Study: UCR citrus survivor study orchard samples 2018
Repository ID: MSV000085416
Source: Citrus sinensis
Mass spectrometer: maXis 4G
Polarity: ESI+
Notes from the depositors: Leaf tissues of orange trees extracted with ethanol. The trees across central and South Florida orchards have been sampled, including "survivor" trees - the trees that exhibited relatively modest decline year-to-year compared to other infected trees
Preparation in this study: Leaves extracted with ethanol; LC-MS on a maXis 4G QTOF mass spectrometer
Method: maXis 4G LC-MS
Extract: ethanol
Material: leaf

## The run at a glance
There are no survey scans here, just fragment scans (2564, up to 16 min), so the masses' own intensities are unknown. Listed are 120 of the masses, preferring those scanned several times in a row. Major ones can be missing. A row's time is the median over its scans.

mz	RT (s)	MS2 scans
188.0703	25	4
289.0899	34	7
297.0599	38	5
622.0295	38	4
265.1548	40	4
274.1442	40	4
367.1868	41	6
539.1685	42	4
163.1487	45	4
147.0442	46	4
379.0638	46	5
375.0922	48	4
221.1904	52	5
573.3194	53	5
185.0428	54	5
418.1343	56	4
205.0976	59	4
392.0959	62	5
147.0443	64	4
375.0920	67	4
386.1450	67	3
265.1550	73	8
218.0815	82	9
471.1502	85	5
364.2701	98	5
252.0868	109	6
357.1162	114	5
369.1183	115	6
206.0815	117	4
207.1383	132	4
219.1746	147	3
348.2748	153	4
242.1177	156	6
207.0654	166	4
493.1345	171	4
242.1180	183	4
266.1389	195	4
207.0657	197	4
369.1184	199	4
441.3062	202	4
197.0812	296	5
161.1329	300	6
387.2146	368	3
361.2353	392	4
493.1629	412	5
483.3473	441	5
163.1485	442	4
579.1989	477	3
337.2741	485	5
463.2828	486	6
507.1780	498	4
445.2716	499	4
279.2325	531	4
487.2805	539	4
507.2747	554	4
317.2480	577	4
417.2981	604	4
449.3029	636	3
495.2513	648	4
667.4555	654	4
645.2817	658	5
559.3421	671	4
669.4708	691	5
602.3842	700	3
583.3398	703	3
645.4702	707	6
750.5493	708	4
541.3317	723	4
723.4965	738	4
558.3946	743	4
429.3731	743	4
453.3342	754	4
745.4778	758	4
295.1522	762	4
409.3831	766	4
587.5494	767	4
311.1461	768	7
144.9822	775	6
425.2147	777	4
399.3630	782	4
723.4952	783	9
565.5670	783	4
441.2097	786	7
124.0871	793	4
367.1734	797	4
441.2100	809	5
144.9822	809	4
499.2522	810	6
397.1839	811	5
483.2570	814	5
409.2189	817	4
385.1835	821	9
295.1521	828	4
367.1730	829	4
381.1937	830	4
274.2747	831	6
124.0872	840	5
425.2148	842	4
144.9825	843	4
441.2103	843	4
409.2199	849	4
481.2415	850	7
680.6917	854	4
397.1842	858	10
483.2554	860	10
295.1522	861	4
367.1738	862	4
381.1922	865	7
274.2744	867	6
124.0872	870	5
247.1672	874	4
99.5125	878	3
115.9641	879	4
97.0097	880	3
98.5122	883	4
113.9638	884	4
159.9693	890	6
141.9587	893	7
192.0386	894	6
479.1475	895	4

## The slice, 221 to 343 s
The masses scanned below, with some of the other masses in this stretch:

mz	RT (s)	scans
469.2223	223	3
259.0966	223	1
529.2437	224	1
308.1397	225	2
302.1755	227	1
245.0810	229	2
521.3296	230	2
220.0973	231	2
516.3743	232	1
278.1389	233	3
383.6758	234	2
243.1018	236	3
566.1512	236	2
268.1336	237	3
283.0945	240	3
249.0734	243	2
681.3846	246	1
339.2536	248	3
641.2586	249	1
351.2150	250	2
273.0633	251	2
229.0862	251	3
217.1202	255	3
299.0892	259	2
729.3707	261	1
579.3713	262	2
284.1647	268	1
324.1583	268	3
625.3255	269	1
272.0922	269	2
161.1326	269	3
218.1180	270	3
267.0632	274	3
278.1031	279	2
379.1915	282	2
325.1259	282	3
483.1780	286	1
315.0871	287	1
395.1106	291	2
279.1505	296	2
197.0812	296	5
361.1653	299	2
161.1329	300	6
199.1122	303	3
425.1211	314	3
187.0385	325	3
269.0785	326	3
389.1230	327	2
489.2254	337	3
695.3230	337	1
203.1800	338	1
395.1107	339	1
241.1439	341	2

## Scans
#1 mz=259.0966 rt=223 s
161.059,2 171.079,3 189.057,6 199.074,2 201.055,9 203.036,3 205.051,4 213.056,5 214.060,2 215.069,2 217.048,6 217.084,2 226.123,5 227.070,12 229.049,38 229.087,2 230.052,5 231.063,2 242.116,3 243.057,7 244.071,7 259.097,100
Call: C15H15O4+; most likely C15H14O4 as [M+H]+. No structure assigned. This scan alone may not settle the call.
Possible structures for C15H14O4 [M+H]+ (probability):
- 5-Methoxyseselin, COc1cc2c(c3oc(=O)ccc13)C=CC(C)(C)O2, p=0.05
- Xanthoxyletin, COc1c2c(cc3oc(=O)ccc13)OC(C)(C)C=C2, p=0.05
- something else, p=0.90

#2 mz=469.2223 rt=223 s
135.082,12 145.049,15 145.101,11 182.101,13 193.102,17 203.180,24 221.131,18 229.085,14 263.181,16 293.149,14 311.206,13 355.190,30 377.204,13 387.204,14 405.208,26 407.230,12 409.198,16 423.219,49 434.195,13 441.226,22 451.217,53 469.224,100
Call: Assigned ions: 405.208 C26H29O4+, 355.190 C22H27O4+, 203.180 C15H23+. Composition C27H33O7+; not identified further.

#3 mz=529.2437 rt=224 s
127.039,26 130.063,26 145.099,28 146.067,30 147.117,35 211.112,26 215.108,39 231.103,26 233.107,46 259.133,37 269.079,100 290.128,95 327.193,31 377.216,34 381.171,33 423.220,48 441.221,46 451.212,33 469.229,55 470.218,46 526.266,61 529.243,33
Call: Ion formula probably C29H37O9+. Another ion of the same compound would help confirm this.

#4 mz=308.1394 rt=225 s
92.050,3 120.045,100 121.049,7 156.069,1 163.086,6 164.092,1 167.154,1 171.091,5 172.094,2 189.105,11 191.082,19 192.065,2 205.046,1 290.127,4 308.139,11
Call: Assigned product ions: 191.082 C10H11N2O2+, 120.045 C7H6NO+. C18H18N3O2+; most likely C18H17N3O2 as [M+H]+. No structure assigned.

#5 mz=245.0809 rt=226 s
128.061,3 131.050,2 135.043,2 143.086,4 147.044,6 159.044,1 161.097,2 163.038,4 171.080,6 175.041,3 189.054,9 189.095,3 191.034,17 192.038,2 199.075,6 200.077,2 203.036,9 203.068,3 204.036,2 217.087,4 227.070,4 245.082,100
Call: Peaks explained: 191.034 C10H7O4+, 189.054 C11H9O3+. C14H13O4+; most likely C14H12O4 as [M+H]+. No structure assigned. Likely class: Coumarins and derivatives.

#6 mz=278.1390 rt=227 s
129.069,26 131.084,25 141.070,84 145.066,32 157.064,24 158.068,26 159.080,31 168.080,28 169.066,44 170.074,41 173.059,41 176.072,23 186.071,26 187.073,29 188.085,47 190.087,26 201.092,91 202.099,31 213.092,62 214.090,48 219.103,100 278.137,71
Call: Assigned ions: 219.103 C13H15O3+, 201.092 C13H13O2+, 169.066 C12H9O+, 141.070 C11H9+. Composition C15H20NO4+; not identified further.

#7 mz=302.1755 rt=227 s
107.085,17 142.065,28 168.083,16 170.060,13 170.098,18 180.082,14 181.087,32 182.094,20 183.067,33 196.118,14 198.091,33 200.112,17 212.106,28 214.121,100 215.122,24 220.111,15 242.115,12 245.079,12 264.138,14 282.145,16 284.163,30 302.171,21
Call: Assigned product ions: 198.091 C13H12NO+, 181.087 C10H13O3+, 142.065 C10H8N+, 107.085 C8H11+. Ion formula probably C18H24NO3+.

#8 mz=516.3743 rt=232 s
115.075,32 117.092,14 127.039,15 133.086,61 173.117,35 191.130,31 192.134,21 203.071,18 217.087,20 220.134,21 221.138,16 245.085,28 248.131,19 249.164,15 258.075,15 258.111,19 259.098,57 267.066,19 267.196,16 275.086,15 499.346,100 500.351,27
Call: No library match. No confident formula. Fragments with one fitting formula: 133.086 C6H13O3+, 127.039 C6H7O3+, 117.092 C6H13O2+.

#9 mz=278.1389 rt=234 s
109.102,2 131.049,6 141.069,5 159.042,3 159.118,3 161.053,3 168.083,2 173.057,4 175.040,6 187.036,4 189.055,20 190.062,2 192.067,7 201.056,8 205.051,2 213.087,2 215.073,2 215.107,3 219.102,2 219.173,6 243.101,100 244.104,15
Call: Fragments: 243.101 C15H15O3+, 189.055 C11H9O3+, 141.069 C11H9+, 131.049 C9H7O+. C15H20NO4+; most likely C15H16O4 as [M+NH4]+. No structure assigned. Likely class: Coumarins and derivatives.

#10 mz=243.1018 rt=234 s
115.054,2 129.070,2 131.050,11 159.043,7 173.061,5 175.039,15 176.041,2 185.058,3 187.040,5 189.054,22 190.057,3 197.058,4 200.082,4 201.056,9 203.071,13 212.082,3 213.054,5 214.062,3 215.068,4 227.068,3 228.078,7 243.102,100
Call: Fragments: 203.071 C12H11O3+, 189.054 C11H9O3+, 175.039 C10H7O3+. Composition C15H15O3+; not identified further. Likely class: Coumarins and derivatives.

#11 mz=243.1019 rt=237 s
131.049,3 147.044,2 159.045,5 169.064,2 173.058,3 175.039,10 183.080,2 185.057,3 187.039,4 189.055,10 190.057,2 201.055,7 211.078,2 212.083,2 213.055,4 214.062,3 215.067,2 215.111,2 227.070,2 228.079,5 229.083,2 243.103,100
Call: Assigned ions: 189.055 C11H9O3+, 175.039 C10H7O3+. Composition C15H15O3+; not identified further. Likely class: Coumarins and derivatives.

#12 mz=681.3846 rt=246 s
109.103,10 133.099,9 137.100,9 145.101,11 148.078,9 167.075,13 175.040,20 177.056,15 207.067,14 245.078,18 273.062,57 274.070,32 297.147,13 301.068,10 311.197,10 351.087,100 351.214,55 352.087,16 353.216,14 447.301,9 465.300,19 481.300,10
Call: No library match. No confident formula.

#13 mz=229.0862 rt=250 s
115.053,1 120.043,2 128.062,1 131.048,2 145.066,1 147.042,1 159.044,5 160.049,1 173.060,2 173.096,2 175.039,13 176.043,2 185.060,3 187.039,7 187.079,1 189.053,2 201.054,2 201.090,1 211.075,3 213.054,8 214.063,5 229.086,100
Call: Fragments: 187.039 C11H7O3+, 185.060 C12H9O2+, 175.039 C10H7O3+, 159.044 C10H7O2+. C14H13O3+; most likely C14H12O3 as [M+H]+. No structure assigned.
Possible structures for C14H12O3 [M+H]+ (probability):
- Seselin, CC1(C)C=Cc2c(ccc3ccc(=O)oc23)O1, p=0.19
- Xanthyletin, CC1(C)C=Cc2cc3ccc(=O)oc3cc2O1, p=0.11
- something else, p=0.70

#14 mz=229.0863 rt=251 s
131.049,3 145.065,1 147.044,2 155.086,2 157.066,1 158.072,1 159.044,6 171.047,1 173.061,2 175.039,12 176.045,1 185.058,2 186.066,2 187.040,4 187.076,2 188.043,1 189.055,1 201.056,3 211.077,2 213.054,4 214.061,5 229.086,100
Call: Fragments: 213.054 C13H9O3+, 187.040 C11H7O3+, 175.039 C10H7O3+, 159.044 C10H7O2+. C14H13O3+; most likely C14H12O3 as [M+H]+. No structure assigned.
Possible structures for C14H12O3 [M+H]+ (probability):
- Seselin, CC1(C)C=Cc2c(ccc3ccc(=O)oc23)O1, p=0.19
- Xanthyletin, CC1(C)C=Cc2cc3ccc(=O)oc3cc2O1, p=0.11
- something else, p=0.70

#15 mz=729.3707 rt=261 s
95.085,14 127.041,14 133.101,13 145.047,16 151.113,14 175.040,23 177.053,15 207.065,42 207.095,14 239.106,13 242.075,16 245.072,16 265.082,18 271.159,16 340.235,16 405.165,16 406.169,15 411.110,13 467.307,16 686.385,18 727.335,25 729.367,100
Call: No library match. No confident formula. Fragments with one fitting formula: 133.101 C10H13+, 95.085 C7H11+.

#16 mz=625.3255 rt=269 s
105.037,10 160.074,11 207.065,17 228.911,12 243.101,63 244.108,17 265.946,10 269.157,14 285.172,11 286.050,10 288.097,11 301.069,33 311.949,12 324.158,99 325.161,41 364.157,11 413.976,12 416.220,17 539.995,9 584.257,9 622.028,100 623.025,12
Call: Ion formula probably C36H46N2NaO6+. Another ion of the same compound would help confirm this.

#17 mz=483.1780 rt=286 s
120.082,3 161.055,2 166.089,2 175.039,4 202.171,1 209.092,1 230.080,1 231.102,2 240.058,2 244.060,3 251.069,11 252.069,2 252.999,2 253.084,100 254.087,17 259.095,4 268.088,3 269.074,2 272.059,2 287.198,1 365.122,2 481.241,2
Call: Ion formula probably C28H28NaO6+.

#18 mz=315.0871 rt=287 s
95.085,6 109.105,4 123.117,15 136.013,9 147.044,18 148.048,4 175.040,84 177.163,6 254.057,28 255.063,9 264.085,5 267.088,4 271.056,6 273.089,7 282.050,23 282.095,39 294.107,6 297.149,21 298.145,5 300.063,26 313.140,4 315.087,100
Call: C17H15O6+; most likely C17H14O6 as [M+H]+. No structure assigned. This scan alone may not settle the call.

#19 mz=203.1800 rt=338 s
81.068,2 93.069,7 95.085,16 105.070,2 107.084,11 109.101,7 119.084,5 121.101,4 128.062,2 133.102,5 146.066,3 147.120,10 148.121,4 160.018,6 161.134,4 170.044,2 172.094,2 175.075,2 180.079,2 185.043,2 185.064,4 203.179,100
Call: Peaks explained: 133.102 C10H13+, 121.101 C9H13+, 109.101 C8H13+, 105.070 C8H9+. Composition C15H23+; not identified further.

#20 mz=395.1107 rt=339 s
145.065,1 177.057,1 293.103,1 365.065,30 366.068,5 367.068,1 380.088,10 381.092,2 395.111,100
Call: Peaks explained: 365.065 C18H14NaO7+, 145.065 C10H9O+. [M+Na]+ of C20H20O7; probably Tangeritin, COc1ccc(-c2cc(=O)c3c(OC)c(OC)c(OC)c(OC)c3o2)cc1 or a near isomer. Likely class: Flavonoids.
Possible structures for C20H20O7 [M+Na]+ (probability):
- Tangeritin, COc1ccc(-c2cc(=O)c3c(OC)c(OC)c(OC)c(OC)c3o2)cc1, p=0.40
- 5,6,7,8-tetramethoxy-2-(2-methoxyphenyl)chromen-4-one, COc1ccccc1-c1cc(=O)c2c(OC)c(OC)c(OC)c(OC)c2o1, p=0.05
- Sinensetin, COc1ccc(-c2cc(=O)c3c(OC)c(OC)c(OC)cc3o2)cc1OC, p=0.04
- something else, p=0.51

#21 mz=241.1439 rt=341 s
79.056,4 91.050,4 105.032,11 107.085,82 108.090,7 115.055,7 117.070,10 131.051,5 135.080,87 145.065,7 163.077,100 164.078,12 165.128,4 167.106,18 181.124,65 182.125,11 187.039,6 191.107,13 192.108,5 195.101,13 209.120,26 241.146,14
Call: Ion formula probably C13H21O4+. This scan alone may not settle the call.

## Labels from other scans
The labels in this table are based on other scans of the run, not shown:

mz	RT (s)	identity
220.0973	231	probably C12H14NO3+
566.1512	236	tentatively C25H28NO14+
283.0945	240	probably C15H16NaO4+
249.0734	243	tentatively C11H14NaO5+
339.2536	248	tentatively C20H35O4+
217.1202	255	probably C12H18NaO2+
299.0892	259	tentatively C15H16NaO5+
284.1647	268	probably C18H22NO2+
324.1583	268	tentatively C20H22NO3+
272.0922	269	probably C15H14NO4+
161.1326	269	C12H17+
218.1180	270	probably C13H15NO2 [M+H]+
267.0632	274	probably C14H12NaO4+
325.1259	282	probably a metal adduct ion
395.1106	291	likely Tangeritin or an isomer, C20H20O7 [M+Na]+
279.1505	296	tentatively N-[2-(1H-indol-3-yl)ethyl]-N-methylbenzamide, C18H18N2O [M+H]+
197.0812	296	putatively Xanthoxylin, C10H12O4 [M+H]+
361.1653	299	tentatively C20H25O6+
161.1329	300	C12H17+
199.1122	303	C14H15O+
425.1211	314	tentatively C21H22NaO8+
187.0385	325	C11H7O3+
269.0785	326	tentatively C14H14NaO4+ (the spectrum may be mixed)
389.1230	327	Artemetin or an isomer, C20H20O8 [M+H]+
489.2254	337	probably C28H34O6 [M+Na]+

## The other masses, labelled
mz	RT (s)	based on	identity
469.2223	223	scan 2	probably C27H33O7+
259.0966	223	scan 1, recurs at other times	probably C15H14O4 [M+H]+ (perhaps background, or a peak's tail)
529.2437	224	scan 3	tentatively C29H37O9+
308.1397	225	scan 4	probably C18H17N3O2 [M+H]+
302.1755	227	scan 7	tentatively C18H24NO3+
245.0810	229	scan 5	probably C14H12O4 [M+H]+
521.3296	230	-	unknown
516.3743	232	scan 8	unknown
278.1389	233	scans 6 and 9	probably C15H16O4 [M+NH4]+
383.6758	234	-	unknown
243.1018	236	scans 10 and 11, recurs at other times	C15H15O3+ (perhaps background, or a peak's tail)
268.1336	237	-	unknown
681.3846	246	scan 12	unknown
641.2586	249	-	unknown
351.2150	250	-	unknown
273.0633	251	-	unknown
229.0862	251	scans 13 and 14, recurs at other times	probably C14H12O3 [M+H]+ (perhaps background, or a peak's tail)
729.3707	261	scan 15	unknown
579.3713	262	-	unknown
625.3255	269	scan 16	tentatively C36H46N2NaO6+
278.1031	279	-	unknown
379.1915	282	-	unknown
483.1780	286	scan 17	tentatively C28H28NaO6+
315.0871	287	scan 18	probably C17H14O6 [M+H]+
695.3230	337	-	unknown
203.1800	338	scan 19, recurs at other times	probably C15H23+ (perhaps background, or a peak's tail)
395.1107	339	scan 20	likely Tangeritin or an isomer, C20H20O7 [M+Na]+
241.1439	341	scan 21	tentatively C13H21O4+